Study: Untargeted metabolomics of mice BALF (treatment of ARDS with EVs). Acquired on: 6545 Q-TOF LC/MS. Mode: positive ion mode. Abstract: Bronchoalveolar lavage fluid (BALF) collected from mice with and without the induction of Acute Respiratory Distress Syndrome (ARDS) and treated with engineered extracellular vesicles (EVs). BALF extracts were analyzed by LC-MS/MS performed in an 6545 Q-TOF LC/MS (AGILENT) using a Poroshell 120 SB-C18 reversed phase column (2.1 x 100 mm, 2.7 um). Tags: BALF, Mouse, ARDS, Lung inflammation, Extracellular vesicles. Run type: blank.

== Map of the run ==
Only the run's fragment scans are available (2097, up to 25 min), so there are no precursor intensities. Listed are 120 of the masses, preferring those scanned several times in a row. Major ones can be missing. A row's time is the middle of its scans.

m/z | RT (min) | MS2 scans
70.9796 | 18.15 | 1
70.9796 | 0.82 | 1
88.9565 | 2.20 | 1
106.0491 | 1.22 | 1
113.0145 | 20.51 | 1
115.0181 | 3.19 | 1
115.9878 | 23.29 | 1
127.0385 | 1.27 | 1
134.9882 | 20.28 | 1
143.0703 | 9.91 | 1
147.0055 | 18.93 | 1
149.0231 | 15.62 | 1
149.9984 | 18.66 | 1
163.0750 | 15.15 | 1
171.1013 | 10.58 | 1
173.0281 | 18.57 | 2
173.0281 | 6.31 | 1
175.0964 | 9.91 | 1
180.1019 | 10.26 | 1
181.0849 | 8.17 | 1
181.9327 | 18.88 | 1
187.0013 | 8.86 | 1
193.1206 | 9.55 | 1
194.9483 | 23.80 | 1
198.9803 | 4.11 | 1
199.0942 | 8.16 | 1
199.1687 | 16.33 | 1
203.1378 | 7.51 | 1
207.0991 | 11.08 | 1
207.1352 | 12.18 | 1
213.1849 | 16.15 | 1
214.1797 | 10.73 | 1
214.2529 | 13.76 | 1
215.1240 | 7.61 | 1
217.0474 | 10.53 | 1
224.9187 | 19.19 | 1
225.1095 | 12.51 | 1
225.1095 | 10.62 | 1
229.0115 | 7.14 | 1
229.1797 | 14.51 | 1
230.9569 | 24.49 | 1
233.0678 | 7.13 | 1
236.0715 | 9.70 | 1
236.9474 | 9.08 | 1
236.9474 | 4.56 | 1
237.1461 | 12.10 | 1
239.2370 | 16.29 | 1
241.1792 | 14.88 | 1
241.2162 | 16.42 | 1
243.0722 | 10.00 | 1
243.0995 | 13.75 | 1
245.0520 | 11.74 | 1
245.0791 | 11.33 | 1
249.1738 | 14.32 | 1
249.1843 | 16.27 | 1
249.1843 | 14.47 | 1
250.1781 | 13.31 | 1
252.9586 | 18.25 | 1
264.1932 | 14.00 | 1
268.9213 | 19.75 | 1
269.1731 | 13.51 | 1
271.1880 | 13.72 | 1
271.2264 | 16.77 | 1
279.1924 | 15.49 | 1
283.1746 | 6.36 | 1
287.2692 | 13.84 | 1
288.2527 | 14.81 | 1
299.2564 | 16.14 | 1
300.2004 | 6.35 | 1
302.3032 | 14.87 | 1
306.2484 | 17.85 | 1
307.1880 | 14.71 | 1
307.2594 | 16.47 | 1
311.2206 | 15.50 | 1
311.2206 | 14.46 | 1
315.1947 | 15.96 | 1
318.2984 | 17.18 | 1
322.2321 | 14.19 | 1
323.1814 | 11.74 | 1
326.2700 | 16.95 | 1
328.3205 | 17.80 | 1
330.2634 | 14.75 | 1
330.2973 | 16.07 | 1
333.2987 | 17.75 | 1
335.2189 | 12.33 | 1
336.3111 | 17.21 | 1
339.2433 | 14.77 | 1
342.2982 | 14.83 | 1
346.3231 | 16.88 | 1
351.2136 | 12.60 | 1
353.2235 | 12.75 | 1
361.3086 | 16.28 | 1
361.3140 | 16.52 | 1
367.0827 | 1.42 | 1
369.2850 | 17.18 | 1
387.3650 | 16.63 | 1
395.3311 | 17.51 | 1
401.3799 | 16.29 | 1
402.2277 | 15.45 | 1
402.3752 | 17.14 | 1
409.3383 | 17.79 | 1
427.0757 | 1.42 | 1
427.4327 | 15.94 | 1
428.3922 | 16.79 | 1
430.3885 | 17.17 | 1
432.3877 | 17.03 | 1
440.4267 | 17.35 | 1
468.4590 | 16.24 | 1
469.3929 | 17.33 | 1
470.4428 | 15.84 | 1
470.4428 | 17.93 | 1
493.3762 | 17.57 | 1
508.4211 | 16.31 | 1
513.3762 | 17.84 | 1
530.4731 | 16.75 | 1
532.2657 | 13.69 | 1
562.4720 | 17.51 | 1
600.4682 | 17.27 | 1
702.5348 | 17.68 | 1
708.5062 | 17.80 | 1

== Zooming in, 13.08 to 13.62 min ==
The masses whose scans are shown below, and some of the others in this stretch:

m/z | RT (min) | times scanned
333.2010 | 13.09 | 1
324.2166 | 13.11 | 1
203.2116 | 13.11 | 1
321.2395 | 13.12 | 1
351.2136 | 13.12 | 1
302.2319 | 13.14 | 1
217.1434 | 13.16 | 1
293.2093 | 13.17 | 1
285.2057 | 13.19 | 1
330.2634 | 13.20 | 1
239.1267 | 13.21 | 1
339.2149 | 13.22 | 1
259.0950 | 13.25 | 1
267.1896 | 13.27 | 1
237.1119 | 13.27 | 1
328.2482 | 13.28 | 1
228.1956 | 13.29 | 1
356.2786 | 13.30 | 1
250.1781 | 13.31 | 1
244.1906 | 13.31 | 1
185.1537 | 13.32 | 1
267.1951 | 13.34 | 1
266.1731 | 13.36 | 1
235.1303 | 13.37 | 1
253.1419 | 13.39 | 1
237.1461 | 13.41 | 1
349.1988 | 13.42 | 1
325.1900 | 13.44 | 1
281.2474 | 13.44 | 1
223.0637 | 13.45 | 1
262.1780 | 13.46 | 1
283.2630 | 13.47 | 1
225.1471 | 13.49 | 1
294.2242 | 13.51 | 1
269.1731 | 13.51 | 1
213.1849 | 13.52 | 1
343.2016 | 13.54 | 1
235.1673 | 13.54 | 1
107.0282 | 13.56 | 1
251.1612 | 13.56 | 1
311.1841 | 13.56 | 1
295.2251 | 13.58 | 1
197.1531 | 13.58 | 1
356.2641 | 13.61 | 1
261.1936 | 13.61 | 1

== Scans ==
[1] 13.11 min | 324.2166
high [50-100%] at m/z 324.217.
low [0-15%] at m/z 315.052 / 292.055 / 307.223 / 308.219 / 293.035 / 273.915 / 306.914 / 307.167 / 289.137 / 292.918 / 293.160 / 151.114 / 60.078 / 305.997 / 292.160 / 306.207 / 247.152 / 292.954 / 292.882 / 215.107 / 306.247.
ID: Tentative composition C16H31NNaO4+. Another ion of the same compound would help confirm this.

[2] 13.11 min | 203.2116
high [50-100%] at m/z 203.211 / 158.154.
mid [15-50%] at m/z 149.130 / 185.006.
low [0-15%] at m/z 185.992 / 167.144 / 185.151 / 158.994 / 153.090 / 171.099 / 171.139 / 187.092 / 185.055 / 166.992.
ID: Neutral losses: C2H7N to 158.154. No confident formula. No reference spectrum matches.

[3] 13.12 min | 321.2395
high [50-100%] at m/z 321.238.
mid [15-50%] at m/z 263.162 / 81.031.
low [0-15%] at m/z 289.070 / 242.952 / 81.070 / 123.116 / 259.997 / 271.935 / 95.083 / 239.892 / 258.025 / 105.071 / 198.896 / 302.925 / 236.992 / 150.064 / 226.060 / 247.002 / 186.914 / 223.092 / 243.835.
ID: Fragments with one fitting formula: 105.071 C8H9+, 81.070 C6H9+. No confident formula. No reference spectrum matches.

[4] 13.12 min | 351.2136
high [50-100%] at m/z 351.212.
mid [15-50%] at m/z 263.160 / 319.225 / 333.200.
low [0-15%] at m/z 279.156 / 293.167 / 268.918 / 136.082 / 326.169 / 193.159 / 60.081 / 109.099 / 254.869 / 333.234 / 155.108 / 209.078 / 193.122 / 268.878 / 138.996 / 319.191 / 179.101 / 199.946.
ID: Candidate ion formulas, none certain: C15H31N2O7+, score 0.51. If right, neutral C15H30N2O7, [M+H]+. Under C15H31N2O7+: fragments: 333.200 C15H29N2O6+, 279.156 C11H23N2O6+, 263.160 C11H23N2O5+, 209.078 C6H13N2O6+, 193.159 C13H21O+, 193.122 C12H17O2+, 155.108 C9H15O2+, 60.081 C3H10N+. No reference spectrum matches.

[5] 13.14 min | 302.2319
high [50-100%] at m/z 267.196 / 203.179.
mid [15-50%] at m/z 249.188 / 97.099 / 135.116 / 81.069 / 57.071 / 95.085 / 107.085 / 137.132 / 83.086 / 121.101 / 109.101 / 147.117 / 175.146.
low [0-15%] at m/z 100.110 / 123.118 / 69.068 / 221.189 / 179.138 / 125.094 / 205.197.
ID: Tentative composition C16H32NO4+.
Peak formulas, by exact mass:
- 57.071 C4H9+
- 81.069 C6H9+
- 83.086 C6H11+
- 95.085 C7H11+
- 107.085 C8H11+
- 109.101 C8H13+
- 121.101 C9H13+
- 123.118 C9H15+
- 137.132 C10H17+
- 147.117 C11H15+
- 203.179 C15H23+
- 205.197 C15H25+
- 221.189 C15H25O+
- 267.196 C16H27O3+ loss of H2O + NH3

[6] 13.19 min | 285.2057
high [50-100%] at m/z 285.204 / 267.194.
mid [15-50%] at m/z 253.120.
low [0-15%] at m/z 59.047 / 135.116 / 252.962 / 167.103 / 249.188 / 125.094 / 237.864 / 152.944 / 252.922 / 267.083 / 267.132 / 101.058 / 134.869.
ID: Neutral losses: H2O to 267.194. No confident formula. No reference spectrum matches.

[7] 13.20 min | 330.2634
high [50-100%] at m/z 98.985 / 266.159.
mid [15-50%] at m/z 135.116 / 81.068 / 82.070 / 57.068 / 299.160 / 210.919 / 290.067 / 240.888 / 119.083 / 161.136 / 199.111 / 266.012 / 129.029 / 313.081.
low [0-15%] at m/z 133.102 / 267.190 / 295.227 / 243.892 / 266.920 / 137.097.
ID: No confident formula. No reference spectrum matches.

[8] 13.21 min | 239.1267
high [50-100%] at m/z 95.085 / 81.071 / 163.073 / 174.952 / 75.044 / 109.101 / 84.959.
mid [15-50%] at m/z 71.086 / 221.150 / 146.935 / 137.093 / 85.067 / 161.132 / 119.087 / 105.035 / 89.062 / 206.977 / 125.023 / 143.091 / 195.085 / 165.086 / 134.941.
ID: Tentative composition C11H20NaO4+.

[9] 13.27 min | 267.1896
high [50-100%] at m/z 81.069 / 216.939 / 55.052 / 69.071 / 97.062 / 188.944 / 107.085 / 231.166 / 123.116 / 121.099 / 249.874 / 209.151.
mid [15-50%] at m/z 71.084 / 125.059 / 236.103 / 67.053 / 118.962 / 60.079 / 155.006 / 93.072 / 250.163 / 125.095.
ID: Neutral losses: NH3 to 250.163. Fragments with one fitting formula: 69.071 C5H9+. No confident formula. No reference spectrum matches.

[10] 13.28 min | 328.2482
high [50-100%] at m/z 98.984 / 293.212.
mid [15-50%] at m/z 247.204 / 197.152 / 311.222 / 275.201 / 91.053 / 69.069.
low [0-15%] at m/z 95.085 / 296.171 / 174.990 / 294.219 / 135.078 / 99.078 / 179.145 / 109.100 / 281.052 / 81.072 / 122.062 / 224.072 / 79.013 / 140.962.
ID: Tentative composition C18H34NO4+.
Peak formulas, by exact mass:
- 91.053 C7H7+
- 95.085 C7H11+
- 197.152 C12H21O2+
- 247.204 C17H27O+
- 275.201 C18H27O2+ loss of 2 H2O + NH3
- 293.212 C18H29O3+ loss of H2O + NH3
- 311.222 C18H31O4+ loss of NH3
Ranked candidates for C18H30O4 [M+NH4]+:
- Auxin b, CCC(C)C1C=C(C(O)CC(=O)CC(=O)O)C(C(C)CC)C1 (12%)
- 6-pentyl-5,15-dioxabicyclo[10.2.1]pentadecane-4,14-dione, CCCCCC1CCCCCC2CC(=O)C(CCC(=O)O1)O2 (5%)
- something else (83%)

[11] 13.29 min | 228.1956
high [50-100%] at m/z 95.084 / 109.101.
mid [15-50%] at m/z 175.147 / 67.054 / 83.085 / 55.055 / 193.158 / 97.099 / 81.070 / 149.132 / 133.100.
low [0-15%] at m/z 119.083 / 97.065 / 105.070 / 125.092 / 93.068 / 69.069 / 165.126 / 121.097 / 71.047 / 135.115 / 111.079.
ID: The ion is C13H26NO2+.
Peak formulas, by exact mass:
- 55.055 C4H7+
- 67.054 C5H7+
- 69.069 C5H9+
- 81.070 C6H9+
- 83.085 C6H11+
- 95.084 C7H11+
- 97.065 C6H9O+
- 105.070 C8H9+
- 109.101 C8H13+
- 111.079 C7H11O+
- 149.132 C11H17+
- 165.126 C11H17O+
- 175.147 C13H19+ loss of 2 H2O + NH3
- 193.158 C13H21O+ loss of H2O + NH3

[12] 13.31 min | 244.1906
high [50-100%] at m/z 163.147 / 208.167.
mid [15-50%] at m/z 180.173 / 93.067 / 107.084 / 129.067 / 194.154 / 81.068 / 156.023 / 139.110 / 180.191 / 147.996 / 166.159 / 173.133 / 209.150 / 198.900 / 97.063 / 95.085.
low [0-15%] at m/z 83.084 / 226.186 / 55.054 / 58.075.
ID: Tentative composition C13H26NO3+.

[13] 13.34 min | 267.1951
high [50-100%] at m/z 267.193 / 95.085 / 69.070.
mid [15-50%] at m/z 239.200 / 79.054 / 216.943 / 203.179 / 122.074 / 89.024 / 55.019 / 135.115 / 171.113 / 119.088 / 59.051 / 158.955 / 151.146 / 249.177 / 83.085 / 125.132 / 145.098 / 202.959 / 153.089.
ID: Neutral losses: CO to 239.200, CH2O2 + H2O to 203.179. Fragments with one fitting formula: 125.132 C9H17+, 95.085 C7H11+, 89.024 C3H5O3+, 83.085 C6H11+, 79.054 C6H7+, 69.070 C5H9+, 55.019 C3H3O+. Candidate ion formulas, none certain: C16H27O3+, score 0.38. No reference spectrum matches.

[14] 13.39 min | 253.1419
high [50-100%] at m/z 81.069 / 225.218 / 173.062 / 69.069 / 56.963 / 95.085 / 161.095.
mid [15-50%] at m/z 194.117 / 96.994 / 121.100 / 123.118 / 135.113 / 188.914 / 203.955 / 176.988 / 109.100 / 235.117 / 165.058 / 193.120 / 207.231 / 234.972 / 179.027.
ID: Tentatively Dodecanedioic acid, O=C(O)CCCCCCCCCCC(=O)O or a related isomer (C12H22O4, [M+Na]+).

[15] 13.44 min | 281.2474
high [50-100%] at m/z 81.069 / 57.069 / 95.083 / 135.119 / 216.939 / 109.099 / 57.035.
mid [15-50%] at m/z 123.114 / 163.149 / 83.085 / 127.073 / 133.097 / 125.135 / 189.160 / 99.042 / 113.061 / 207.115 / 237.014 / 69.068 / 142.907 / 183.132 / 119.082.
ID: Tentative composition C18H33O2+. Much of the strong signal is not assigned to this ion.

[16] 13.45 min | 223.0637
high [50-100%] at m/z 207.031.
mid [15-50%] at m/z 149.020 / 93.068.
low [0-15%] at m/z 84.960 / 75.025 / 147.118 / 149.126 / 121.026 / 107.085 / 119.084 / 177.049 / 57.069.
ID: Fragments with one fitting formula: 107.085 C8H11+. No confident formula. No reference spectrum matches.

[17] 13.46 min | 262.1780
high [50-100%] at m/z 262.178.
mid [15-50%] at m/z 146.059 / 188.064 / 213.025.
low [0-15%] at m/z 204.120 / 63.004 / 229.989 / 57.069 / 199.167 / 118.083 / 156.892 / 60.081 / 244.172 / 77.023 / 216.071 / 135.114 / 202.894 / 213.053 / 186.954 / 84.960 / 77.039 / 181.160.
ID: Fragments with one fitting formula: 77.023 C2H5O3+, 60.081 C3H10N+, 57.069 C4H9+. No confident formula. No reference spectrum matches.

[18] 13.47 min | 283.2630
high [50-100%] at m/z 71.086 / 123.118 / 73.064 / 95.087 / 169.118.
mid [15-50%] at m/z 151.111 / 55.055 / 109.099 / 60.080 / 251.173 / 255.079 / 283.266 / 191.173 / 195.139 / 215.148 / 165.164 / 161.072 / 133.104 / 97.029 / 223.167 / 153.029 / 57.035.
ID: Tentative composition C18H35O2+. Much of the strong signal is not assigned to this ion.

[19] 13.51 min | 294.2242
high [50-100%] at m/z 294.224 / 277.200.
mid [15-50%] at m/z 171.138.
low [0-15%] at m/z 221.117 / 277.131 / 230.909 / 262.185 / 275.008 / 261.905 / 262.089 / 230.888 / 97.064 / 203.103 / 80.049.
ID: Candidate ion formulas, none certain: C18H32NS+, score 0.08. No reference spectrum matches.

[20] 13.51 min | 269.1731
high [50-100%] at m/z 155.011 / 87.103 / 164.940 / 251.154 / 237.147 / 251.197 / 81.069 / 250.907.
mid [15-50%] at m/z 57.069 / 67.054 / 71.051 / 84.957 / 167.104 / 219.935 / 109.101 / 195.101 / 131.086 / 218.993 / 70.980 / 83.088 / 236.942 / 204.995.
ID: Neutral losses: CH4O to 237.147. Fragments with one fitting formula: 109.101 C8H13+, 67.054 C5H7+, 57.069 C4H9+. No confident formula. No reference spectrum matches.

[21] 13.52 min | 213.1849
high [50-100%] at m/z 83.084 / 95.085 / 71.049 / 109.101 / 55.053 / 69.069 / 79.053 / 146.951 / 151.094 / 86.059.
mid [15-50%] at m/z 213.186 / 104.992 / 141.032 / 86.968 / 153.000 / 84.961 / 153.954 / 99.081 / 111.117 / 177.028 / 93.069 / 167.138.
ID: C13H25O2+; most likely C13H24O2 as [M+H]+. No structure assigned. Much of the strong signal is not assigned to this ion.

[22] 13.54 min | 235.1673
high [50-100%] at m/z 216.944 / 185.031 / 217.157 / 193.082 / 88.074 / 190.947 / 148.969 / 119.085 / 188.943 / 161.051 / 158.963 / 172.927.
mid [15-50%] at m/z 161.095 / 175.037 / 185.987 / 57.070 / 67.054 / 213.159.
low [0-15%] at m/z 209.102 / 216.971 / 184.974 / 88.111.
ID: Comes out with scan 21, and together they fit one molecule, C13H24O2, as [M+H]+ there and [M+Na]+ here. From this scan alone: Neutral losses: H2O to 217.157. Fragments with one fitting formula: 88.111 C5H14N+, 57.070 C4H9+. No confident formula. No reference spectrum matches.

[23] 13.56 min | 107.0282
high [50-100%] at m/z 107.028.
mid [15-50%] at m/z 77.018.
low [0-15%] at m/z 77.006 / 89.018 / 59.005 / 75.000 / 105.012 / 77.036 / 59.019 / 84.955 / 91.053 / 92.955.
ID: Neutral losses: H2O to 89.018, CH2O to 77.018. No confident formula. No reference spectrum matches.

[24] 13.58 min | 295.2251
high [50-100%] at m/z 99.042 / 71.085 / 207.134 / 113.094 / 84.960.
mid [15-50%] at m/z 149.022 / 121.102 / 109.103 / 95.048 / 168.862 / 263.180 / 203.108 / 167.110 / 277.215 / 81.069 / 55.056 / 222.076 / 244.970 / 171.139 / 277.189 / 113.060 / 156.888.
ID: Neutral losses: H2O to 277.215. Fragments with one fitting formula: 171.139 C10H19O2+, 121.102 C9H13+, 71.085 C5H11+. No confident formula. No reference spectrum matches.

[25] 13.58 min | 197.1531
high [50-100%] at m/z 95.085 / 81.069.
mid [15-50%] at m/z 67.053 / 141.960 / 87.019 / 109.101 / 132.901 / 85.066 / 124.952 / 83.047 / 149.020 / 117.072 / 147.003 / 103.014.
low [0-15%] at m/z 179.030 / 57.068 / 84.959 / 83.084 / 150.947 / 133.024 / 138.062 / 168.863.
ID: Tentative composition C12H21O2+.

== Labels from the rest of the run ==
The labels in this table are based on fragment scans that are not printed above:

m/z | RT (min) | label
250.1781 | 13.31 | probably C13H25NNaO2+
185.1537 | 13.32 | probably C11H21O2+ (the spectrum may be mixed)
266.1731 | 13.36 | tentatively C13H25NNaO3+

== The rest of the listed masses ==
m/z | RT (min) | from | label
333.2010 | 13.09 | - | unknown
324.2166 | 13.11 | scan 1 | tentatively C16H31NNaO4+
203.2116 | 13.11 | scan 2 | unknown
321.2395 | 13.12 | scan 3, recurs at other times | unknown (perhaps background, or a peak's tail)
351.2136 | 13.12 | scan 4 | unknown
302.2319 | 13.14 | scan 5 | tentatively C16H32NO4+
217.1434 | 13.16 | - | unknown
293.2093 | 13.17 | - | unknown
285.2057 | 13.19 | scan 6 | unknown
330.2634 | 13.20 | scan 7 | unknown
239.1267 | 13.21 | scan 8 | tentatively C11H20NaO4+
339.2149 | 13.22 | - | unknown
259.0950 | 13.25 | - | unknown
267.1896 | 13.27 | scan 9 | unknown
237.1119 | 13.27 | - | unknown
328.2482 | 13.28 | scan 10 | tentatively C18H34NO4+
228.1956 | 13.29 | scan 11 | C13H26NO2+
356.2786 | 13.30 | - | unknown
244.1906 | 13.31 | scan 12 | tentatively C13H26NO3+
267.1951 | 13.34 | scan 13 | unknown
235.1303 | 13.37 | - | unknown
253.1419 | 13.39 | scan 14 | tentatively Dodecanedioic acid or an isomer, C12H22O4 [M+Na]+
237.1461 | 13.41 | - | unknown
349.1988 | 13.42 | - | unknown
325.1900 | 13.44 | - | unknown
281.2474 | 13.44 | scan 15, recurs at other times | tentatively C18H33O2+ (the spectrum may be mixed) (perhaps background, or a peak's tail)
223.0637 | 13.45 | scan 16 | unknown
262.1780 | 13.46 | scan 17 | unknown
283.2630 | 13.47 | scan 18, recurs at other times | tentatively C18H35O2+ (the spectrum may be mixed) (perhaps background, or a peak's tail)
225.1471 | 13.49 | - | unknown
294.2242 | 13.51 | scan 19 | unknown
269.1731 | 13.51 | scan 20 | unknown
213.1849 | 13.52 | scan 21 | probably C13H24O2 [M+H]+ (the spectrum may be mixed)
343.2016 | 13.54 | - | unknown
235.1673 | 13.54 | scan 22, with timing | probably [M+Na]+ of the molecule that gives 213.1849 (C13H24O2)
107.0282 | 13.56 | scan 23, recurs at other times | unknown (perhaps background, or a peak's tail)
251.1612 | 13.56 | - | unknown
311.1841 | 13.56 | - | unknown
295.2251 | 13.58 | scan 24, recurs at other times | unknown (perhaps background, or a peak's tail)
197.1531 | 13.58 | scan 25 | tentatively C12H21O2+
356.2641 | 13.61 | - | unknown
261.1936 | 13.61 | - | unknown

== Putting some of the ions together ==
- At 13.52 min, 2 masses probably come from one molecule, C13H24O2: 213.1849 [M+H]+ and 235.1673 [M+Na]+.